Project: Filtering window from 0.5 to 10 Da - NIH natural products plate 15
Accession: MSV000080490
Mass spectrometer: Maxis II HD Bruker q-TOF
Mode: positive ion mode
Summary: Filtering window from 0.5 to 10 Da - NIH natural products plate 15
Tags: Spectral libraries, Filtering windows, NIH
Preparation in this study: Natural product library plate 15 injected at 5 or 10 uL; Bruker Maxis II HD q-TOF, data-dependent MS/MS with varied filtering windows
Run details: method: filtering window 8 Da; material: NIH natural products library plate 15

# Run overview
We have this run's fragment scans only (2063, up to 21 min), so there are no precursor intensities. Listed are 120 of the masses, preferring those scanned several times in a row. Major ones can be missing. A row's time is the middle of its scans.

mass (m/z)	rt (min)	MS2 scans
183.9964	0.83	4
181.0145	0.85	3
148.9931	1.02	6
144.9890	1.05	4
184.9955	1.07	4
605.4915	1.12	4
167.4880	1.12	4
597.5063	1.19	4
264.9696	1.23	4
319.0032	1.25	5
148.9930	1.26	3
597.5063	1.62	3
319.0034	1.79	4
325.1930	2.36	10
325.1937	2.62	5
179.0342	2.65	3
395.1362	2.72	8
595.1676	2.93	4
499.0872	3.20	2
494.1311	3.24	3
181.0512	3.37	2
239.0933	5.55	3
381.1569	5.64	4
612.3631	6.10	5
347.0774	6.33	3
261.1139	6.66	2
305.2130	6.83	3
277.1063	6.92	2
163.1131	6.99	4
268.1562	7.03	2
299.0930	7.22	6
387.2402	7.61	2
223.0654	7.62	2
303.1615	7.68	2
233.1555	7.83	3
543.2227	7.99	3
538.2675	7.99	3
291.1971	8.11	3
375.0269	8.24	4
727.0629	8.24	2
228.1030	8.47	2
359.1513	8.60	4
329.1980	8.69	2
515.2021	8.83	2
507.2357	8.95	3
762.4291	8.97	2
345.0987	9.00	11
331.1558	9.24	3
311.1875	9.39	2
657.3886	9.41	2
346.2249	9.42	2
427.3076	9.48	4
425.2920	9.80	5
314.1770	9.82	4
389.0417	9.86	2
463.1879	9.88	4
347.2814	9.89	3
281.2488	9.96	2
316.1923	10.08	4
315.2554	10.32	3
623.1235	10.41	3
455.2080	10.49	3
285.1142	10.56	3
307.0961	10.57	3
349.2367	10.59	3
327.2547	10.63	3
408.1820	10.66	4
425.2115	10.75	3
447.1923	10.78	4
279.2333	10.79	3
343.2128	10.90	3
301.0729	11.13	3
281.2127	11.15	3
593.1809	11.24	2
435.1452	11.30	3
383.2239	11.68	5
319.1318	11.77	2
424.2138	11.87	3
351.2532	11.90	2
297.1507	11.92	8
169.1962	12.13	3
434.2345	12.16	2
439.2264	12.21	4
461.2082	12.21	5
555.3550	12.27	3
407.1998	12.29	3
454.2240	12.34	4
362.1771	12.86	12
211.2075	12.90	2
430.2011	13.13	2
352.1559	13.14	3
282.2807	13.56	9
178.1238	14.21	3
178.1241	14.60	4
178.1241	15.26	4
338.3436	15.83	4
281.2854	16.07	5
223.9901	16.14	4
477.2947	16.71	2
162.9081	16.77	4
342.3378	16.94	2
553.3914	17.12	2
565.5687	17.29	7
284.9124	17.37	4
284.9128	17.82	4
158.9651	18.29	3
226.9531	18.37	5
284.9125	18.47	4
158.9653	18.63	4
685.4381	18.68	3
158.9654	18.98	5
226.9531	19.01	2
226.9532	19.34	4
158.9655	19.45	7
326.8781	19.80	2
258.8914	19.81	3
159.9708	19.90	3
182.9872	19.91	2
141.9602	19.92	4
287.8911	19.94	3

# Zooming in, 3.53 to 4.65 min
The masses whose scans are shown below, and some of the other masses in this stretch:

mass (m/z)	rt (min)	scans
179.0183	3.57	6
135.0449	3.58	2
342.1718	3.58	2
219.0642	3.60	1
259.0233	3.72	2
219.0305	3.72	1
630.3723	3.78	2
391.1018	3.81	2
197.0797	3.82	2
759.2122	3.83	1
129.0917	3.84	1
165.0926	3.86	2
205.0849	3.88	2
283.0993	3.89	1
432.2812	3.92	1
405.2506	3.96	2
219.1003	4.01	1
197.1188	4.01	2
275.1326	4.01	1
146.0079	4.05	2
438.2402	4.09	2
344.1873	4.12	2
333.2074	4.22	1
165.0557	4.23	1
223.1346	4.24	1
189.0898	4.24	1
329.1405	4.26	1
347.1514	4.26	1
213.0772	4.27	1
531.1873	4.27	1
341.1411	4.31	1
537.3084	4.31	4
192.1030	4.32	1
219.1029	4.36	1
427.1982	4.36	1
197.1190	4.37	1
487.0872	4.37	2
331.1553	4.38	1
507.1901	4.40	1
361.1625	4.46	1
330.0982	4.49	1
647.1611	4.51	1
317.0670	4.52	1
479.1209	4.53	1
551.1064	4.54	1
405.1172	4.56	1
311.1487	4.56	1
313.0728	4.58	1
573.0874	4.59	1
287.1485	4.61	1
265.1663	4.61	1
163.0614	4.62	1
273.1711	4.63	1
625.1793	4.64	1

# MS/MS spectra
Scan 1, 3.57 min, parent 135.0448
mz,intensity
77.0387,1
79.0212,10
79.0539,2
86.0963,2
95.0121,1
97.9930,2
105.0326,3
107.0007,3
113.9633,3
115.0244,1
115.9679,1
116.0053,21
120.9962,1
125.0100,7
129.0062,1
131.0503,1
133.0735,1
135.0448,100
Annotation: Low-mass fragments fit 79.0539 C6H7+.

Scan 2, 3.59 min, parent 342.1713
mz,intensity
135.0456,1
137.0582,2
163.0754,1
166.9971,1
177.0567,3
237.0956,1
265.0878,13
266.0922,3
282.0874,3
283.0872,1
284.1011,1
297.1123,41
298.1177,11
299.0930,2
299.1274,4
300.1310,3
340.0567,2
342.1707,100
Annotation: Ion formula C20H24NO4+; adduct and structure open.
Chance of each structure for C20H24NO4 [M]+: COc1cc2c(cc1O)C1Cc3ccc(OC)c(O)c3C(C2)[N+]1(C)C (in silico) (13%); COc1cc2c3c(c1O)-c1c(ccc(O)c1OC)CC3[N+](C)(C)CC2 (4%); COc1cc2c(cc1O)C1Cc3cc(OC)c(O)cc3C(C2)[N+]1(C)C (in silico) (3%); something else (80%)
Peaks: 265.0878: C17H13O3+; 297.1123: C18H17O4+ (loss of C2H7N); 299.1274: C18H19O4+ (loss of C2H5N); 342.1707: C20H24NO4+ precursor

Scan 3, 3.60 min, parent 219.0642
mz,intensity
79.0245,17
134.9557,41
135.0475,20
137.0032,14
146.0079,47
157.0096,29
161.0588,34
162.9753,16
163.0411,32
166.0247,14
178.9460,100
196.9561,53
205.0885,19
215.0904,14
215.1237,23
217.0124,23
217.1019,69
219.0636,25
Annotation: Low-mass fragments fit 166.0247 C6H4N3O3+.

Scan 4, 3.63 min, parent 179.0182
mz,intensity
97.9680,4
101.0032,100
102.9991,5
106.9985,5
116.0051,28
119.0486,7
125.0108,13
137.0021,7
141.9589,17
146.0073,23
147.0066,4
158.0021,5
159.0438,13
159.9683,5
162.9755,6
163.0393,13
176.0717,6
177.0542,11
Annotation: Ion formula C4H12NaO2S2+; adduct and structure open. This scan alone may not settle the call.

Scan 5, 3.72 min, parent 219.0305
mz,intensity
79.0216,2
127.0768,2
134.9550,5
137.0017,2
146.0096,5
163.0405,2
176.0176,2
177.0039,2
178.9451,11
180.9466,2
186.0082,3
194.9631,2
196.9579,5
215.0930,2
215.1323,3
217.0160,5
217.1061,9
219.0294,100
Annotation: Not annotated.

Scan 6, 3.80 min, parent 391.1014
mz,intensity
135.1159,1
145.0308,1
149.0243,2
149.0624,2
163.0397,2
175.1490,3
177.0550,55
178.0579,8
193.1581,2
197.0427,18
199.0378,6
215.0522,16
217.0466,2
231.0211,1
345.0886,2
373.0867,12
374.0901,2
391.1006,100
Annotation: Ion formula C17H20NaO9+; adduct and structure open. Likely class: Organooxygen compounds.
Peaks: 175.1490: C13H19+; 177.0550: C10H9O3+; 197.0427: C7H10NaO5+ (loss of C10H10O4); 199.0378: C10H8NaO3+ (loss of C7H12O6); 215.0522: C7H12NaO6+ (loss of C10H8O3); 217.0466: C10H10NaO4+ (loss of C7H10O5); 391.1006: C17H20NaO9+ precursor

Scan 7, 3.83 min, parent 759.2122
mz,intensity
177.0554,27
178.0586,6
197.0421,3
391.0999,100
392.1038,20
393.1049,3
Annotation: Ion formula C34H40NaO18+; adduct and structure open.
Peaks: 177.0554: C10H9O3+

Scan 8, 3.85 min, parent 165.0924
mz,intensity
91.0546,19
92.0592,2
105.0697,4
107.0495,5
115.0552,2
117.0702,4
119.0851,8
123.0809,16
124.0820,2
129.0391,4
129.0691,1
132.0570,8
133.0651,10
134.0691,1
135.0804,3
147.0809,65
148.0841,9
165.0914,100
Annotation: Likely formula C10H12O2 ([M+H]+, ion C10H13O2+).
Chance of each structure for C10H12O2 [M+H]+: 1-(2-methoxy-6-methylphenyl)ethanone, COc1cccc(C)c1C(C)=O (15%); 1-(2-methoxy-3-methylphenyl)ethanone, COc1c(C)cccc1C(C)=O (8%); 1-(2-methoxy-4-methylphenyl)ethanone, COc1cc(C)ccc1C(C)=O (3%); something else (74%)
Peaks: 91.0546: C7H7+ (loss of C3H6O2); 105.0697: C8H9+ (loss of C2H4O2); 107.0495: C7H7O+ (loss of C3H6O); 117.0702: C9H9+ (loss of CH4O2); 119.0851: C9H11+ (loss of CH2O2); 123.0809: C8H11O+ (loss of C2H2O); 132.0570: C9H8O+•; 133.0651: C9H9O+ (loss of CH4O); 135.0804: C9H11O+ (loss of CH2O); 147.0809: C10H11O+ (loss of H2O); 165.0914: C10H13O2+ precursor

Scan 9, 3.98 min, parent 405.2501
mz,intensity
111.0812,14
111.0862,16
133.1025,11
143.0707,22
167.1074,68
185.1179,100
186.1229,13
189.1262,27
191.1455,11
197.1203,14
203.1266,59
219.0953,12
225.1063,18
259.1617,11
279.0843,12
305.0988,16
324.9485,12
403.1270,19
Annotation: Ion formula C20H37O8+; adduct and structure open.

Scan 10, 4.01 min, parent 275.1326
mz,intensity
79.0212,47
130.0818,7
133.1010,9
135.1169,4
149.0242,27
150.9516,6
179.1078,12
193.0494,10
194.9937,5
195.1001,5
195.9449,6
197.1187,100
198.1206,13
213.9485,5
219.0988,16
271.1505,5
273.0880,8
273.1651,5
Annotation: Formula candidates: C13H23O4S+, score 0.23. Low-mass fragments fit 133.1010 C10H13+.

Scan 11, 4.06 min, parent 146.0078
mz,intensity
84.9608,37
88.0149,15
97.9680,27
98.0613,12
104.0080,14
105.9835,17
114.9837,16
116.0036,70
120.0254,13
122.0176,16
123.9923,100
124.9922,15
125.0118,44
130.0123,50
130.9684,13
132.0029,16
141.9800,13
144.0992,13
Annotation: No confident match or formula.

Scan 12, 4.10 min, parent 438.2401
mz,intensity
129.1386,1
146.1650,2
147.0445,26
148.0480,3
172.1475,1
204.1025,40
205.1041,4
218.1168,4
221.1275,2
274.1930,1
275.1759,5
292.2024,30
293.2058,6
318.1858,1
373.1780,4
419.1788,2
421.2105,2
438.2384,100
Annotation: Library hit: Dicoumaroyl Spermidine; C25H31N3O4; [M+H]+; O=C(C=Cc1ccc(O)cc1)NCCCCNCCCNC(=O)C=Cc1ccc(O)cc1. Regioisomers cannot be ruled out by MS2. Belongs to Benzenoids > Benzene and substituted derivatives.
Peaks: 129.1386: C7H17N2+; 146.1650: C7H20N3+; 147.0445: C9H7O2+ coumaroyl acylium; 204.1025: C12H14NO2+; 221.1275: C12H17N2O2+; 274.1930: C16H24N3O+ (loss of C9H8O3); 275.1759: C16H23N2O2+ (loss of C9H9NO2); 292.2024: C16H26N3O2+ (loss of C9H6O2); 318.1858: C22H24NO+ (loss of C3H8N2O3); 421.2105: C25H29N2O4+ (loss of NH3); 438.2384: C25H32N3O4+ precursor

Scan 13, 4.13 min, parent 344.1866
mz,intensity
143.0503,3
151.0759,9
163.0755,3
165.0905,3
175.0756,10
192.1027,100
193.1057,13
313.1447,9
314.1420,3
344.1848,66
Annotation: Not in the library, but it fragments like Reticuline (COc1ccc(CC2c3cc(O)c(OC)cc3CCN2C)cc1O) offset by +14.0157 = +CH2. Ion C20H26NO4+, neutral C20H25NO4. Most simply one more CH2 (methylated form or homolog), position undetermined. Treat the relationship as a lead only.
Peaks: 143.0503: C10H7O+; 151.0759: C9H11O2+ (loss of C11H15NO2); 163.0755: C10H11O2+ (loss of C10H15NO2); 165.0905: C10H13O2+ (loss of C10H13NO2); 175.0756: C11H11O2+ (loss of C9H15NO2); 192.1027: C11H14NO2+ (loss of C9H12O2); 313.1447: C19H21O4+ (loss of CH5N); 344.1848: C20H26NO4+ precursor

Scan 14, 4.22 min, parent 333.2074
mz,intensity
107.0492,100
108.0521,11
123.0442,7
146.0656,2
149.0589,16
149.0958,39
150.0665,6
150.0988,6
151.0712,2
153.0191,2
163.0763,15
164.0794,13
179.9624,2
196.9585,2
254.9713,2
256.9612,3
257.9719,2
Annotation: Ion formula C20H29O4+; adduct and structure open.
Peaks: 107.0492: C7H7O+; 123.0442: C7H7O2+; 149.0958: C10H13O+ (loss of C10H16O3); 163.0763: C10H11O2+ (loss of C10H18O2)

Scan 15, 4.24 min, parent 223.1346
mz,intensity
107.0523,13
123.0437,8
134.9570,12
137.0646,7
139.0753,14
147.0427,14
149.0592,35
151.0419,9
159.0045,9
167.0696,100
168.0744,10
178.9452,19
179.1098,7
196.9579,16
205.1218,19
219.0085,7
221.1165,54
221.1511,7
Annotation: Ion formula C13H19O3+; adduct and structure open.
Peaks: 123.0437: C7H7O2+ (loss of C6H12O); 139.0753: C8H11O2+ (loss of C5H8O); 149.0592: C9H9O2+ (loss of C4H10O); 167.0696: C9H11O3+ (loss of C4H8); 205.1218: C13H17O2+ (loss of H2O)

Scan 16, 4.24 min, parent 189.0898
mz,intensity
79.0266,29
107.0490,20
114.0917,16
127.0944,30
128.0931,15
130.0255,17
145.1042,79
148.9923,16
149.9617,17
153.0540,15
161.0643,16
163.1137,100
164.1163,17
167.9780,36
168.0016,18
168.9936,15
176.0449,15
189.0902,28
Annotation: Unassigned.

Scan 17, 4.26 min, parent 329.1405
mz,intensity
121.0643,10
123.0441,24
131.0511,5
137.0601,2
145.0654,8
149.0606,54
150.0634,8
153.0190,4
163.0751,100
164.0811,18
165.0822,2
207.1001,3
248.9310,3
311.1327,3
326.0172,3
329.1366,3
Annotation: Ion formula C19H21O5+; adduct and structure open.
Chance of each structure: 1,7-bis(3,4-dihydroxyphenyl)-6-hydroxyheptan-3-one, O=C(CCc1ccc(O)c(O)c1)CCC(O)Cc1ccc(O)c(O)c1 as [M+H-H2O]+ (29%); Hirsutanonol, O=C(CCc1ccc(O)c(O)c1)CC(O)CCc1ccc(O)c(O)c1 as [M+H-H2O]+ (10%); hirsutanone, O=C(C=CCCc1ccc(O)c(O)c1)CCc1ccc(O)c(O)c1 as [M+H]+ (5%); something else (56%)
Peaks: 121.0643: C8H9O+; 123.0441: C7H7O2+; 145.0654: C10H9O+ (loss of C9H12O4); 149.0606: C9H9O2+ (loss of C10H12O3); 153.0190: C7H5O4+ (loss of C12H16O); 163.0751: C10H11O2+ (loss of C9H10O3); 329.1366: C19H21O5+ precursor

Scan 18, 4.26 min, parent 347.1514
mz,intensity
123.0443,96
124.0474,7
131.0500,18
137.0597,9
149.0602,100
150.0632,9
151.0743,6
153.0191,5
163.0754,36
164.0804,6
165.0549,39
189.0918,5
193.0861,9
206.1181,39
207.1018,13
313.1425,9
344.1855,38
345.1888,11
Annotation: [M+H]+ of C19H22O6; a weak lead is Hirsutanonol, O=C(CCc1ccc(O)c(O)c1)CC(O)CCc1ccc(O)c(O)c1 or something close to it. Likely class: Diarylheptanoids.
Chance of each structure for C19H22O6 [M+H]+: Hirsutanonol, O=C(CCc1ccc(O)c(O)c1)CC(O)CCc1ccc(O)c(O)c1 (23%); 1,7-bis(3,4-dihydroxyphenyl)-6-hydroxyheptan-3-one, O=C(CCc1ccc(O)c(O)c1)CCC(O)Cc1ccc(O)c(O)c1 (21%); something else (56%)
Peaks: 123.0443: C7H7O2+; 131.0500: C9H7O+; 137.0597: C8H9O2+; 149.0602: C9H9O2+ (loss of C10H14O4); 153.0191: C7H5O4+ (loss of C12H18O2); 163.0754: C10H11O2+ (loss of C9H12O4); 165.0549: C9H9O3+ (loss of C10H14O3); 189.0918: C12H13O2+ (loss of C7H10O4); 193.0861: C11H13O3+ (loss of C8H10O3); 207.1018: C12H15O3+ (loss of C7H8O3)

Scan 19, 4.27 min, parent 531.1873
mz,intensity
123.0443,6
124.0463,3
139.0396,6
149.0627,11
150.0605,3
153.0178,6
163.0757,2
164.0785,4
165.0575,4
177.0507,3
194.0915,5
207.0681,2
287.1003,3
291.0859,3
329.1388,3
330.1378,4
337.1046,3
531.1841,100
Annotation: Best ion formula, uncertain: C25H32NaO11+. Another ion of the same compound would help confirm this.

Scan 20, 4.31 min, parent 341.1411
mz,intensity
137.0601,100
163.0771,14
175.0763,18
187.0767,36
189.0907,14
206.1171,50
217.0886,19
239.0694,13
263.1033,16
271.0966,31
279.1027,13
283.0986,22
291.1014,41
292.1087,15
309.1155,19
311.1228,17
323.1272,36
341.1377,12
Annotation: [M+H-H2O]+ of C20H22O6; best candidate, uncertain: pinoresinol, COc1cc(C2OCC3C(c4ccc(O)c(OC)c4)OCC23)ccc1O.
Chance of each structure for C20H22O6 [M+H-H2O]+: pinoresinol, COc1cc(C2OCC3C(c4ccc(O)c(OC)c4)OCC23)ccc1O (66%); COc1cc(C2c3cc(O)c(OC)cc3CC3C(O)OCC23)ccc1O (8%); COc1cc(C2c3cc(O)c(OC)cc3C(O)C3COCC23)ccc1O (7%); something else (19%)
Peaks: 137.0601: C8H9O2+; 175.0763: C11H11O2+ (loss of C9H10O3); 187.0767: C12H11O2+ (loss of C8H10O3); 189.0907: C12H13O2+ (loss of C8H8O3); 239.0694: C15H11O3+ (loss of C5H10O2); 271.0966: C16H15O4+ (loss of C4H6O); 279.1027: C18H15O3+ (loss of C2H6O2); 283.0986: C17H15O4+ (loss of C3H6O); 291.1014: C19H15O3+; 292.1087: C19H16O3+•; 323.1272: C20H19O4+ (loss of H2O); 341.1377: C20H21O5+ precursor

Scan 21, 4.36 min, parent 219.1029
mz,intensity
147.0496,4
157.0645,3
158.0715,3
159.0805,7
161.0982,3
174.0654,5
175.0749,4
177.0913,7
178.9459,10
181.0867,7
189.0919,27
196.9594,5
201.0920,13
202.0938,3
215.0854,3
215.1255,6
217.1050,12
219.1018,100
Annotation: Ion formula C13H15O3+; adduct and structure open.
Chance of each structure for C13H16O4 [M+H-H2O]+: CC(=O)c1ccc2c(c1)C(O)C(C(C)(C)O)O2 (15%); something else (85%)
Peaks: 157.0645: C11H9O+ (loss of C2H6O2); 159.0805: C11H11O+ (loss of C2H4O2); 175.0749: C11H11O2+ (loss of C2H4O); 177.0913: C11H13O2+ (loss of C2H2O); 181.0867: C10H13O3+ (loss of C3H2); 189.0919: C12H13O2+ (loss of CH2O); 201.0920: C13H13O2+ (loss of H2O); 219.1018: C13H15O3+ precursor

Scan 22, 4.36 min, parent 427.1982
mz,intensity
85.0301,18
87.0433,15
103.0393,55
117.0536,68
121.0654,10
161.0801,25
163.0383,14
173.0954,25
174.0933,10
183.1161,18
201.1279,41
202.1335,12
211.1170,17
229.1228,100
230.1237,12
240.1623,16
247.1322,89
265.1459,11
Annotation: Likely formula C21H30O9 ([M+H]+, ion C21H31O9+).
Peaks: 87.0433: C4H7O2+; 103.0393: C4H7O3+; 121.0654: C8H9O+; 163.0383: C9H7O3+; 173.0954: C12H13O+; 183.1161: C14H15+; 201.1279: C14H17O+; 211.1170: C8H19O6+; 229.1228: C15H17O2+ (loss of C6H14O7); 247.1322: C15H19O3+ (loss of C6H12O6)

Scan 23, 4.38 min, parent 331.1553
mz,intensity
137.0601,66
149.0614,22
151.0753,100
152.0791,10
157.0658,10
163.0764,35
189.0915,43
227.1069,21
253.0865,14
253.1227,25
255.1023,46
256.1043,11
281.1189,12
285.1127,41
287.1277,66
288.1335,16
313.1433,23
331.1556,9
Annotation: Likely formula C19H22O5 ([M+H]+, ion C19H23O5+).
Peaks: 137.0601: C8H9O2+ (loss of C11H14O3); 151.0753: C9H11O2+ (loss of C10H12O3); 157.0658: C11H9O+ (loss of C8H14O4); 163.0764: C10H11O2+ (loss of C9H12O3); 189.0915: C12H13O2+ (loss of C7H10O3); 227.1069: C15H15O2+ (loss of C4H8O3); 253.0865: C16H13O3+; 253.1227: C17H17O2+ (loss of C2H6O3); 255.1023: C16H15O3+ (loss of C3H8O2); 281.1189: C18H17O3+; 285.1127: C17H17O4+ (loss of C2H6O); 287.1277: C17H19O4+ (loss of C2H4O); 313.1433: C19H21O4+ (loss of H2O); 331.1556: C19H23O5+ precursor

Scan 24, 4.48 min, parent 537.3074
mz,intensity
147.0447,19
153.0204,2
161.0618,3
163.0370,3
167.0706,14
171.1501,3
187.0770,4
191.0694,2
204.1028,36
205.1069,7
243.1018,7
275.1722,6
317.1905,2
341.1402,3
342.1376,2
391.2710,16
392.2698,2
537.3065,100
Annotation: Likely formula C30H40N4O5 ([M+H]+, ion C30H41N4O5+).
Peaks: 147.0447: C9H7O2+; 167.0706: C9H11O3+; 171.1501: C9H19N2O+; 187.0770: C12H11O2+; 204.1028: C12H14NO2+; 243.1018: C15H15O3+; 275.1722: C11H23N4O4+; 317.1905: C23H25O+; 341.1402: C20H21O5+ (loss of C10H20N4); 391.2710: C21H35N4O3+ (loss of C9H6O2); 392.2698: C25H34N3O+ (loss of C5H7NO4); 537.3065: C30H41N4O5+ precursor

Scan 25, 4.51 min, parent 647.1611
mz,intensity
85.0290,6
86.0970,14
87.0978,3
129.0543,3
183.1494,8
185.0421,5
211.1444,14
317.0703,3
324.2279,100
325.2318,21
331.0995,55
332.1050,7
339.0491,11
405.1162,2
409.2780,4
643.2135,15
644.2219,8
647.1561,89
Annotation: Low-mass fragments fit 86.0970 C5H12N+, 85.0290 C4H5O2+.

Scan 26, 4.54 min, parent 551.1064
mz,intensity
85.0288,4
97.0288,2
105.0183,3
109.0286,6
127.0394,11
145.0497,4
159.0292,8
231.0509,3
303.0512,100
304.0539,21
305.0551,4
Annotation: Likely formula C24H22O15 ([M+H]+, ion C24H23O15+). Likely class: Flavonoids.
Peaks: 109.0286: C6H5O2+; 127.0394: C6H7O3+; 145.0497: C6H9O4+; 159.0292: C6H7O5+; 303.0512: C15H11O7+

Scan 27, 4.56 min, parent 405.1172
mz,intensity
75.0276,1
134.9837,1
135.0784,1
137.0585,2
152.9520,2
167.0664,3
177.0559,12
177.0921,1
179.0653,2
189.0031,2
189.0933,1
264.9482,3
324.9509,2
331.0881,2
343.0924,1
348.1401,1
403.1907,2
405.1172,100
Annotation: Best ion formula, uncertain: C18H22NaO9+.
Peaks: 135.0784: C7H12NaO+; 137.0585: C6H10NaO2+; 177.0559: C10H9O3+; 177.0921: C11H13O2+; 189.0031: C6H5O7+; 405.1172: C18H22NaO9+ precursor

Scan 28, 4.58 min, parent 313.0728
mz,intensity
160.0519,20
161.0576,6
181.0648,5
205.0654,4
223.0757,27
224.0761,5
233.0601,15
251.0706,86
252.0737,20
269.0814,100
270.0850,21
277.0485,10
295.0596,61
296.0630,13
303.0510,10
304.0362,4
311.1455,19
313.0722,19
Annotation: Tentative: 4-(3,4-dihydroxyphenyl)-6,7-dihydroxynaphthalene-2-carboxylic acid (C17H12O6, [M+H]+), c1(-c2ccc(O)c(O)c2)cc(C(=O)O)cc2cc(O)c(O)cc12, or a close isomer. Class: Benzenoids / Naphthalenes.
Peaks: 160.0519: C10H8O2+•; 181.0648: C13H9O+ (loss of C4H4O5); 205.0654: C15H9O+ (loss of C2H4O5); 223.0757: C15H11O2+ (loss of C2H2O4); 233.0601: C16H9O2+ (loss of CH4O4); 251.0706: C16H11O3+ (loss of CH2O3); 269.0814: C16H13O4+ (loss of CO2); 277.0485: C17H9O4+ (loss of 2 H2O); 295.0596: C17H11O5+ (loss of H2O); 313.0722: C17H13O6+ precursor

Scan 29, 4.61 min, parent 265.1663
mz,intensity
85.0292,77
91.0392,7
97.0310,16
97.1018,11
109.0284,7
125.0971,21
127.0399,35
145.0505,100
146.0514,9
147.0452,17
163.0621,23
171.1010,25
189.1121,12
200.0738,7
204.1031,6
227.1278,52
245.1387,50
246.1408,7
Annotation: Likely formula C12H24O6 ([M+H]+, ion C12H25O6+).
Peaks: 85.0292: C4H5O2+; 91.0392: C3H7O3+ (loss of C9H18O3); 97.1018: C7H13+ (loss of C5H12O6); 109.0284: C6H5O2+; 125.0971: C8H13O+; 127.0399: C6H7O3+; 145.0505: C6H9O4+; 171.1010: C9H15O3+; 189.1121: C9H17O4+ (loss of C3H8O2)

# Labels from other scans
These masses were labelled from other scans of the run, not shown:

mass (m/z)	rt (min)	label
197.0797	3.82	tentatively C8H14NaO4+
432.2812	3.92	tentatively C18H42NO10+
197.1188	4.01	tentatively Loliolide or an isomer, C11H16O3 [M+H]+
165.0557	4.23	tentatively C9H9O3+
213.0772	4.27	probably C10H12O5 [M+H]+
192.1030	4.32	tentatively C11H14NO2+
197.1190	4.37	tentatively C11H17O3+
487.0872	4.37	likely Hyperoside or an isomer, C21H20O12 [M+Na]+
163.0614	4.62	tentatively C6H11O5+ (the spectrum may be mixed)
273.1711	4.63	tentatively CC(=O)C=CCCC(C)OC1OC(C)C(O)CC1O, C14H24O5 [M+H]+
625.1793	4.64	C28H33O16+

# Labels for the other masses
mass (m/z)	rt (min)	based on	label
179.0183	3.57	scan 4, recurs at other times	probably C4H12NaO2S2+ (perhaps background, or a peak's tail)
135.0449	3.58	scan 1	unlabelled
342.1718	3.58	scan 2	C20H24NO4+
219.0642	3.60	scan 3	unlabelled
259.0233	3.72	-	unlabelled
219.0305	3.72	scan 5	unlabelled
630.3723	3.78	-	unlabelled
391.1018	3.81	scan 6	C17H20NaO9+
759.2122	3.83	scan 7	C34H40NaO18+
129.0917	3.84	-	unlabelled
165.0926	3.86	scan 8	probably C10H12O2 [M+H]+
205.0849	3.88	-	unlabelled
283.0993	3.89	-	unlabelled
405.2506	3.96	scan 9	probably C20H37O8+
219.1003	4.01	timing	probably [M+Na]+ of the molecule that gives 197.1188 (tentatively Loliolide or an isomer)
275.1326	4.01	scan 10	unlabelled
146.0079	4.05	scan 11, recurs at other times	unlabelled (perhaps background, or a peak's tail)
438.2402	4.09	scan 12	putatively Dicoumaroyl Spermidine, C25H31N3O4 [M+H]+
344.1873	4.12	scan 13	C20H26NO4+
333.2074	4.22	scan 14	C20H29O4+
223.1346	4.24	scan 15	C13H19O3+
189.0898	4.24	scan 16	unlabelled
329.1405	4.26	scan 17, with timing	probably [M+H-H2O]+ of the molecule that gives 347.1514 (tentatively Hirsutanonol or an isomer)
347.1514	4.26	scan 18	tentatively Hirsutanonol or an isomer, C19H22O6 [M+H]+
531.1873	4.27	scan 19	tentatively C25H32NaO11+
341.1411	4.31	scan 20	tentatively pinoresinol, C20H22O6 [M+H-H2O]+
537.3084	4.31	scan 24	probably C30H40N4O5 [M+H]+
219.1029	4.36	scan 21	C13H15O3+
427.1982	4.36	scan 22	probably C21H30O9 [M+H]+
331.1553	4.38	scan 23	probably C19H22O5 [M+H]+
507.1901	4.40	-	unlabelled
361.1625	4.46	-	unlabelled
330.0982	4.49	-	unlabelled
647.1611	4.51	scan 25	unlabelled
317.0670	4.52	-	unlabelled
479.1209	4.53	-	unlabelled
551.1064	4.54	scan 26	probably C24H22O15 [M+H]+
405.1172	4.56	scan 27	tentatively C18H22NaO9+
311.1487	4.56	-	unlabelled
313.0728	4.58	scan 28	tentatively 4-(3,4-dihydroxyphenyl)-6,7-dihydroxynaphthalene-2-carboxylic acid or an isomer, C17H12O6 [M+H]+
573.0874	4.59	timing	probably [M+Na]+ of the molecule that gives 551.1064 (C24H22O15)
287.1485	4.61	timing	probably [M+Na]+ of the molecule that gives 265.1663 (C12H24O6)
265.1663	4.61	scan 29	probably C12H24O6 [M+H]+

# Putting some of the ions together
- At 4.01 min, 2 masses probably come from one molecule, tentatively Loliolide or an isomer (C11H16O3): 197.1188 [M+H]+ and 219.1003 [M+Na]+.
- At 4.26 min, 2 masses probably come from one molecule, tentatively Hirsutanonol or an isomer (C19H22O6): 347.1514 [M+H]+ and 329.1405 [M+H-H2O]+.
- At 4.54 min, 2 masses probably come from one molecule, C24H22O15: 551.1064 [M+H]+ and 573.0874 [M+Na]+.
- At 4.61 min, 2 masses probably come from one molecule, C12H24O6: 265.1663 [M+H]+ and 287.1485 [M+Na]+.